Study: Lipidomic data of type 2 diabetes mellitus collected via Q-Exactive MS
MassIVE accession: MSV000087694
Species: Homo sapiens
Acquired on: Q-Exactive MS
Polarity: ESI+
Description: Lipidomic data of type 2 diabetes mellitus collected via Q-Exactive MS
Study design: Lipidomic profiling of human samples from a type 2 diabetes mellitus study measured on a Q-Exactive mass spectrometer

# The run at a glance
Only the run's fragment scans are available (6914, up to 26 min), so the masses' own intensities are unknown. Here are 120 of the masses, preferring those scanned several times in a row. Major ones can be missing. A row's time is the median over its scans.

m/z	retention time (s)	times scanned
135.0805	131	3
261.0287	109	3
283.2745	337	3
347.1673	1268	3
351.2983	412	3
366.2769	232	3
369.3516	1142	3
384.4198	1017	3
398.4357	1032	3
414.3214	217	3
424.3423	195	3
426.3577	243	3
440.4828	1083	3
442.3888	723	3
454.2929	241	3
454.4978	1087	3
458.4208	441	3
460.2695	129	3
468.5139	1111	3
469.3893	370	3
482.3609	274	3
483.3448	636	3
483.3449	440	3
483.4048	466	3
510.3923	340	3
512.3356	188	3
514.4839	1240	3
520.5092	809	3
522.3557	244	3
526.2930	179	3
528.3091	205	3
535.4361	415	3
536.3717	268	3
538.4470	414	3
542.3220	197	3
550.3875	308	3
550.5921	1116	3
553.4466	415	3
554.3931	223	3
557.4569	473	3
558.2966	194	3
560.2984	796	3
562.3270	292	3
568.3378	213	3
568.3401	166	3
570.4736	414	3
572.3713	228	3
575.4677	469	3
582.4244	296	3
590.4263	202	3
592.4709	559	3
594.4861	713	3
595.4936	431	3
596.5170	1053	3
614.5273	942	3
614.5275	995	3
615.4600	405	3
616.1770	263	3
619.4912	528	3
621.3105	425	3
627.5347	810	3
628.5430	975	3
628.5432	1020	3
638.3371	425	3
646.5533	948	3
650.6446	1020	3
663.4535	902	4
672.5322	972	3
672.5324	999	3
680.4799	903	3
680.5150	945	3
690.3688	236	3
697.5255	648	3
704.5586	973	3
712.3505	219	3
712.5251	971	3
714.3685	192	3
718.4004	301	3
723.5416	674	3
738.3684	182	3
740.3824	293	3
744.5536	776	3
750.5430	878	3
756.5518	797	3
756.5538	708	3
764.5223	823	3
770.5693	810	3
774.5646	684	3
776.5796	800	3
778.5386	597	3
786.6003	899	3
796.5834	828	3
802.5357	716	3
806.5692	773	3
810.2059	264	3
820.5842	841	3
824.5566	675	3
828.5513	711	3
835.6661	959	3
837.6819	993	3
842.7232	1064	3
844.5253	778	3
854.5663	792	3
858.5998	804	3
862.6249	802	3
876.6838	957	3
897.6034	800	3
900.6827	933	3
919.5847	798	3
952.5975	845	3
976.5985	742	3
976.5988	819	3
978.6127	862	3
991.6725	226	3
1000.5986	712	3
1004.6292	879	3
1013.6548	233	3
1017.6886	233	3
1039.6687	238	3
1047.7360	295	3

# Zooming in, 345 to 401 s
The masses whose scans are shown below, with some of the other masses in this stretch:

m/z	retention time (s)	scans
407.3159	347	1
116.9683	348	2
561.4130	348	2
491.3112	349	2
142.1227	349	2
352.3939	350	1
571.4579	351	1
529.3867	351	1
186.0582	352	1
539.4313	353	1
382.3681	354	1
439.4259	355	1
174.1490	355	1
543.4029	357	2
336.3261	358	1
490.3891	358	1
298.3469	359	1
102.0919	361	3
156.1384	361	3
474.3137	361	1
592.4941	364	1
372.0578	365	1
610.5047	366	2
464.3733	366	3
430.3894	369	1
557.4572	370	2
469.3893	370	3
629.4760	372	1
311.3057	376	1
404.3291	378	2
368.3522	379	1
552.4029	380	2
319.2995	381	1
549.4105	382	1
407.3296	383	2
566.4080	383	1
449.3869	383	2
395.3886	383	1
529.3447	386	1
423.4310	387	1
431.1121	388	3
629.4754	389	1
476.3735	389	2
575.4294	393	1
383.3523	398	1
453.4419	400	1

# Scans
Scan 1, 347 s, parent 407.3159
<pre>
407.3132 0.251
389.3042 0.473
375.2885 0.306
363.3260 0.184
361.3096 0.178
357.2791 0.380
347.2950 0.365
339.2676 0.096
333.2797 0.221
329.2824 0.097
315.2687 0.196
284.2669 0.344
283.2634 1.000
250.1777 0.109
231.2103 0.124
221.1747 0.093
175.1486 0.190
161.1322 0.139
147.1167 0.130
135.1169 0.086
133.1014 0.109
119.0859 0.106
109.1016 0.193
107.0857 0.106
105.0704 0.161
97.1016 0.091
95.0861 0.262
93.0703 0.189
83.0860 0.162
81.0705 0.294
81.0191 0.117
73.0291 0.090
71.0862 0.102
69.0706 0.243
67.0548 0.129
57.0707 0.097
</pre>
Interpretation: Ion formula C25H43O4+; adduct and structure open. (p = 0.99).
Fragment ions:
  407.3132 C25H43O4+ (precursor)
  363.3260 C24H43O2+ (loss of CO2)
  357.2791 C24H37O2+
  347.2950 C23H39O2+ (loss of C2H4O2)
  333.2797 C22H37O2+ (loss of C3H6O2)
  315.2687 C22H35O+ (loss of C3H8O3)
  283.2634 C18H35O2+
  221.1747 C11H25O4+
  175.1486 C13H19+
  161.1322 C12H17+
  147.1167 C11H15+
  135.1169 C10H15+
  133.1014 C10H13+
  119.0859 C9H11+
  109.1016 C8H13+
  107.0857 C8H11+
  105.0704 C8H9+
  97.1016 C7H13+
  95.0861 C7H11+
  93.0703 C7H9+
  83.0860 C6H11+
  81.0705 C6H9+
  73.0291 C3H5O2+
  71.0862 C5H11+
  69.0706 C5H9+
  67.0548 C5H7+
  57.0707 C4H9+

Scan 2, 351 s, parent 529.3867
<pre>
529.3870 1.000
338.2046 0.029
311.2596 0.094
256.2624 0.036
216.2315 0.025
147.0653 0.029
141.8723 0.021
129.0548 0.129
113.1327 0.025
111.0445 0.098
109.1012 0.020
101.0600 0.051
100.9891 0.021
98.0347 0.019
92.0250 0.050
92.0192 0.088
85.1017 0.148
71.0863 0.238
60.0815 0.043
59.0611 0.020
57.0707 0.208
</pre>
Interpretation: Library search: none. No formula scored well. By mass alone: 129.0548 C6H9O3+, 113.1327 C8H17+, 111.0445 C6H7O2+, 109.1012 C8H13+, 101.0600 C5H9O2+, 98.0347 C3H4N3O+, 92.0250 C4H2N3+, 85.1017 C6H13+, 71.0863 C5H11+, 60.0815 C3H10N+, 59.0611 C2H7N2+.

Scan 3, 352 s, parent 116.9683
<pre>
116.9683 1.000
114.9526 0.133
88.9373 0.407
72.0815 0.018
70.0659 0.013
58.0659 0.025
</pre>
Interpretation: Likely inorganic or metal-containing ion. (p = 0.80)

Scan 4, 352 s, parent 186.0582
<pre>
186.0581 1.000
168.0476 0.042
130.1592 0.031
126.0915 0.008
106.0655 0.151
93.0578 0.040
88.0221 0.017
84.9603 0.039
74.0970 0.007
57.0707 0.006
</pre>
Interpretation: Ion formula probably C8H12NO2S+. (p = 0.62).
Fragment ions:
  186.0581 C8H12NO2S+ (precursor)
  168.0476 C8H10NOS+ (loss of H2O)
  126.0915 C7H12NO+ (loss of COS)
  106.0655 C7H8N+ (loss of CH4O2S)
  93.0578 C6H7N+•
  88.0221 C3H6NS+ (loss of C5H6O2)

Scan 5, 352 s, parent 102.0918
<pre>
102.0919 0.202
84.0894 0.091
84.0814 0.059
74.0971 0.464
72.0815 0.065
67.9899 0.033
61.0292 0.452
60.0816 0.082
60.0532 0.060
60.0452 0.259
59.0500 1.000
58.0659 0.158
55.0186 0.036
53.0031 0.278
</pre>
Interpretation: Ion formula probably C5H12NO+. May be an in-source fragment. (p = 0.90).
Fragment ions:
  102.0919 C5H12NO+ (precursor)
  84.0814 C5H10N+ (loss of H2O)
  74.0971 C4H12N+ (loss of CO)
  72.0815 C4H10N+ (loss of CH2O)
  60.0816 C3H10N+ (loss of C2H2O)
  60.0452 C2H6NO+ (loss of C3H6)
  59.0500 C3H7O+ (loss of C2H5N)
  58.0659 C3H8N+ (loss of C2H4O)

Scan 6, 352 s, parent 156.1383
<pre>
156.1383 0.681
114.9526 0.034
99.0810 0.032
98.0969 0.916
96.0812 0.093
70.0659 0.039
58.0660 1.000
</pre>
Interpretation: [M+H]+ of C9H17NO; best candidate, uncertain: Triacetonamine, CC1(C)CC(=O)CC(C)(C)N1. (p = 0.66).
Fragment ions:
  156.1383 C9H18NO+ (precursor)
  98.0969 C6H12N+ (loss of C3H6O)
  96.0812 C6H10N+ (loss of C3H8O)
  58.0660 C3H8N+ (loss of C6H10O)
Structure candidates for C9H17NO [M+H]+, most likely first:
  Triacetonamine, CC1(C)CC(=O)CC(C)(C)N1: 66%
  other: 34%

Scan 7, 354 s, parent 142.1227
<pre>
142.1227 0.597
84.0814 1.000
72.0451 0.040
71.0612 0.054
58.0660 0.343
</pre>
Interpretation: Likely formula C8H15NO ([M+H]+, ion C8H16NO+). (p = 0.72).
Fragment ions:
  142.1227 C8H16NO+ (precursor)
  84.0814 C5H10N+ (loss of C3H6O)
  72.0451 C3H6NO+ (loss of C5H10)
  58.0660 C3H8N+ (loss of C5H8O)

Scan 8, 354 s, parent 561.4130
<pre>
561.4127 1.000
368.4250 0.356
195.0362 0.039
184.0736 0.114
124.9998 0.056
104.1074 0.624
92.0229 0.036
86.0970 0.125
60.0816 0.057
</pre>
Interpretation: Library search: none. No formula scored well. By mass alone: 104.1074 C5H14NO+, 86.0970 C5H12N+.

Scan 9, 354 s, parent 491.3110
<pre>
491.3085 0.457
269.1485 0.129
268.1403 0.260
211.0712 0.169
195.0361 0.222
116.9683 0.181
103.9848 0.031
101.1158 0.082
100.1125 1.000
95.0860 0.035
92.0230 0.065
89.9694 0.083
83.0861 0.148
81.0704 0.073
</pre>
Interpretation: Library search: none. No formula scored well. By mass alone: 100.1125 C6H14N+, 83.0861 C6H11+, 81.0704 C6H9+.

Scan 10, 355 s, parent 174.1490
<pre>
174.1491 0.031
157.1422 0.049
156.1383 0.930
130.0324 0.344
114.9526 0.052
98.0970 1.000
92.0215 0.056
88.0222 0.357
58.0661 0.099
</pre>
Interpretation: Ion formula C9H20NO2+; adduct and structure open. (p = 1.00).
Fragment ions:
  174.1491 C9H20NO2+ (precursor)
  156.1383 C9H18NO+ (loss of H2O)
  98.0970 C6H12N+ (loss of C3H8O2)
  58.0661 C3H8N+

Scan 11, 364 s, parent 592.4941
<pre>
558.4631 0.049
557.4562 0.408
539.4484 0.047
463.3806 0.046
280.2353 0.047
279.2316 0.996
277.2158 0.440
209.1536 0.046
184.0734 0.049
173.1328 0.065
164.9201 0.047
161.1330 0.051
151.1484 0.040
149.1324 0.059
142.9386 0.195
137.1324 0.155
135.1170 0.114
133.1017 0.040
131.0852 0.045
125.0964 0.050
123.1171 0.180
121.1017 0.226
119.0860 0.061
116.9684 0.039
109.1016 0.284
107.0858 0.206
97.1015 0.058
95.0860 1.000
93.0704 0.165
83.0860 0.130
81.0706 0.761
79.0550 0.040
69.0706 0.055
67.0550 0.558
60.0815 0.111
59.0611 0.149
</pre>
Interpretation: Likely formula C36H62O5 ([M+NH4]+, ion C36H66NO5+). (p = 0.86).
Fragment ions:
  539.4484 C36H59O3+ (loss of 2 H2O + NH3)
  463.3806 C29H51O4+
  209.1536 C13H21O2+
  173.1328 C13H17+
  161.1330 C12H17+
  151.1484 C11H19+
  149.1324 C11H17+
  137.1324 C10H17+
  135.1170 C10H15+
  131.0852 C10H11+
  125.0964 C8H13O+
  123.1171 C9H15+
  121.1017 C9H13+
  119.0860 C9H11+
  109.1016 C8H13+
  107.0858 C8H11+
  97.1015 C7H13+
  95.0860 C7H11+
  93.0704 C7H9+
  83.0860 C6H11+
  81.0706 C6H9+
  79.0550 C6H7+
  69.0706 C5H9+
  67.0550 C5H7+

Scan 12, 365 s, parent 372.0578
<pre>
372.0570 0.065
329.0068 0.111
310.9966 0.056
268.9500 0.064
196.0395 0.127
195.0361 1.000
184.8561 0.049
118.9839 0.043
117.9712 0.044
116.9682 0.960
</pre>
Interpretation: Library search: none. No formula scored well.

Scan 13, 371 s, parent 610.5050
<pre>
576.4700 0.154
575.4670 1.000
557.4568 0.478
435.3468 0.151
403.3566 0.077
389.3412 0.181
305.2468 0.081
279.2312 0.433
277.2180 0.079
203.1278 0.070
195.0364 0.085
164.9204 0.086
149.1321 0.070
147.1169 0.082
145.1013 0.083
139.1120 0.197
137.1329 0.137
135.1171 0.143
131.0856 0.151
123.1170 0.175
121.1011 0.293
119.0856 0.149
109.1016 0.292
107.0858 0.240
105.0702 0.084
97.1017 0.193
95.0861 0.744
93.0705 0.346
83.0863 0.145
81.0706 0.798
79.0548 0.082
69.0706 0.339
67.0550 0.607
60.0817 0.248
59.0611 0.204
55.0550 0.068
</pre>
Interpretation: Ion formula C36H68NO6+; adduct and structure open. (p = 0.91).
Fragment ions:
  575.4670 C36H63O5+ (loss of H2O + NH3)
  557.4568 C36H61O4+ (loss of 2 H2O + NH3)
  277.2180 C18H29O2+
  203.1278 C10H19O4+
  149.1321 C11H17+
  147.1169 C11H15+
  145.1013 C11H13+
  139.1120 C9H15O+
  137.1329 C10H17+
  135.1171 C10H15+
  131.0856 C10H11+
  123.1170 C9H15+
  121.1011 C9H13+
  119.0856 C9H11+
  109.1016 C8H13+
  107.0858 C8H11+
  105.0702 C8H9+
  97.1017 C7H13+
  95.0861 C7H11+
  93.0705 C7H9+
  83.0863 C6H11+
  81.0706 C6H9+
  79.0548 C6H7+
  69.0706 C5H9+
  67.0550 C5H7+
  55.0550 C4H7+

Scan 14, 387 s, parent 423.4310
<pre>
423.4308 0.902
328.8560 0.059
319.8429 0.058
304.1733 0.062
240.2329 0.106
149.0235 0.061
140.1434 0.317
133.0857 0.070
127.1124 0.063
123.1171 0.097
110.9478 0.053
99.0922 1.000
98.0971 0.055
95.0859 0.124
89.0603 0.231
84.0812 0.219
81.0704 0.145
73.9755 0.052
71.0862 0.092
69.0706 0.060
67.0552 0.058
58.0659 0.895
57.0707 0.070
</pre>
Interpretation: Likely formula C27H54N2O ([M+H]+, ion C27H55N2O+). (p = 0.93).
Fragment ions:
  423.4308 C27H55N2O+ (precursor)
  240.2329 C15H30NO+
  140.1434 C9H18N+
  127.1124 C8H15O+
  123.1171 C9H15+
  99.0922 C5H11N2+
  98.0971 C6H12N+
  95.0859 C7H11+
  84.0812 C5H10N+
  81.0704 C6H9+
  71.0862 C5H11+
  69.0706 C5H9+
  67.0552 C5H7+
  58.0659 C3H8N+
  57.0707 C4H9+
Structure candidates for C27H54N2O [M+H]+, most likely first:
  N-(2,2,6,6-tetramethylpiperidin-4-yl)octadecanamide, CCCCCCCCCCCCCCCCCC(=O)NC1CC(C)(C)NC(C)(C)C1: 39%
  other: 61%

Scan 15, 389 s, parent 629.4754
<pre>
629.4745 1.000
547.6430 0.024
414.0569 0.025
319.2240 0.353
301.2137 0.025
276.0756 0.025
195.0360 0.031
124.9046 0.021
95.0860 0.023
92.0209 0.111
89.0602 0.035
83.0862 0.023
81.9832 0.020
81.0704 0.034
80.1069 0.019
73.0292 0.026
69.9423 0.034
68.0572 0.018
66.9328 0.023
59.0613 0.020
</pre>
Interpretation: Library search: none. No formula scored well. By mass alone: 95.0860 C7H11+, 89.0602 C4H9O2+, 83.0862 C6H11+, 81.0704 C6H9+, 73.0292 C3H5O2+.

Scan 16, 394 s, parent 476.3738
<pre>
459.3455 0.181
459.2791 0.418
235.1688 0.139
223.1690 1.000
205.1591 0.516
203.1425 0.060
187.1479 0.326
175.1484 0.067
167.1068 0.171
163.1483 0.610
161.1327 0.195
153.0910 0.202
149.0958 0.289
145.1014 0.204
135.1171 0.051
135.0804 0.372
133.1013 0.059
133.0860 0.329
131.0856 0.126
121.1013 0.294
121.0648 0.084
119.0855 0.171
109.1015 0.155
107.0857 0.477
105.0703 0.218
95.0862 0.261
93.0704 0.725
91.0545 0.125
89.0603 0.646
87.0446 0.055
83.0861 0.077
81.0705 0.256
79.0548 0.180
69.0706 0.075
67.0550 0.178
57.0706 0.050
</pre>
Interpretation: Ion formula probably C29H50NO4+. (p = 0.74).
Fragment ions:
  205.1591 C14H21O+
  187.1479 C14H19+
  175.1484 C13H19+
  167.1068 C10H15O2+
  163.1483 C12H19+
  161.1327 C12H17+
  153.0910 C9H13O2+
  149.0958 C10H13O+
  145.1014 C11H13+
  135.1171 C10H15+
  135.0804 C9H11O+
  133.1013 C10H13+
  131.0856 C10H11+
  121.1013 C9H13+
  121.0648 C8H9O+
  119.0855 C9H11+
  109.1015 C8H13+
  107.0857 C8H11+
  105.0703 C8H9+
  95.0862 C7H11+
  93.0704 C7H9+
  91.0545 C7H7+
  87.0446 C4H7O2+
  83.0861 C6H11+
  81.0705 C6H9+
  79.0548 C6H7+
  69.0706 C5H9+
  67.0550 C5H7+
  57.0706 C4H9+

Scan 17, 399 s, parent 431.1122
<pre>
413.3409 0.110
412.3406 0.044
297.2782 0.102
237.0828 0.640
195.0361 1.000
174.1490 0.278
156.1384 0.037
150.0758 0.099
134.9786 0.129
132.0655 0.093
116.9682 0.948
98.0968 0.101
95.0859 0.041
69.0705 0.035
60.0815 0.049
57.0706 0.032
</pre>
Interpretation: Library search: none. No formula scored well. By mass alone: 132.0655 C5H10NO3+, 98.0968 C6H12N+.

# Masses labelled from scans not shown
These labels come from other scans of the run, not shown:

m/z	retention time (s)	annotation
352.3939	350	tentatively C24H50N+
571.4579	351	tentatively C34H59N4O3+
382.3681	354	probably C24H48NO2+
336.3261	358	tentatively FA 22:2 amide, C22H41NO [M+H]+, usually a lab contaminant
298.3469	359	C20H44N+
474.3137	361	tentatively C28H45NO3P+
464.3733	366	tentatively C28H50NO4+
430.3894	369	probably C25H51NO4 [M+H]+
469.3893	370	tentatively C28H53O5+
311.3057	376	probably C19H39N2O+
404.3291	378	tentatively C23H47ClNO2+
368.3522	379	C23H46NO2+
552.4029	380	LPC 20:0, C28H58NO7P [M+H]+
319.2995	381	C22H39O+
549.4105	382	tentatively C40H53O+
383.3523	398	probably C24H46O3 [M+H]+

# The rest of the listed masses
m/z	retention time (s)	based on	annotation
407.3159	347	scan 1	C25H43O4+
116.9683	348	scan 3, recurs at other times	probably an inorganic or metal-containing ion (perhaps background, or a peak's tail)
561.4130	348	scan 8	not assigned
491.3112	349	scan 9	not assigned
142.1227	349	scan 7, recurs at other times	probably C8H15NO [M+H]+ (perhaps background, or a peak's tail)
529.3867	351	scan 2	not assigned
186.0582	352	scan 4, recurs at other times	tentatively C8H12NO2S+ (perhaps background, or a peak's tail)
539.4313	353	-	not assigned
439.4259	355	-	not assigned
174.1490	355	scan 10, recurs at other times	C9H20NO2+ (perhaps background, or a peak's tail)
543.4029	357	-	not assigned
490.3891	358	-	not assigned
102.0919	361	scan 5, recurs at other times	tentatively C5H12NO+ (perhaps background, or a peak's tail)
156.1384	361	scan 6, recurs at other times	tentatively Triacetonamine, C9H17NO [M+H]+, usually a lab contaminant (perhaps background, or a peak's tail)
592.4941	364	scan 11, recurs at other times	probably C36H62O5 [M+NH4]+ (perhaps background, or a peak's tail)
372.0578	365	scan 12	not assigned
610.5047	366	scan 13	C36H68NO6+
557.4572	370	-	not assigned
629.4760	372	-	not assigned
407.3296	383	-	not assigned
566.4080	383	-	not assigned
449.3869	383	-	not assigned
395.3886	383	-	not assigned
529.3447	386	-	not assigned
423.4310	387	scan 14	probably C27H54N2O [M+H]+
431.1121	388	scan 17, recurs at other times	not assigned (perhaps background, or a peak's tail)
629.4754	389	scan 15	not assigned
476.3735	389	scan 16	tentatively C29H50NO4+
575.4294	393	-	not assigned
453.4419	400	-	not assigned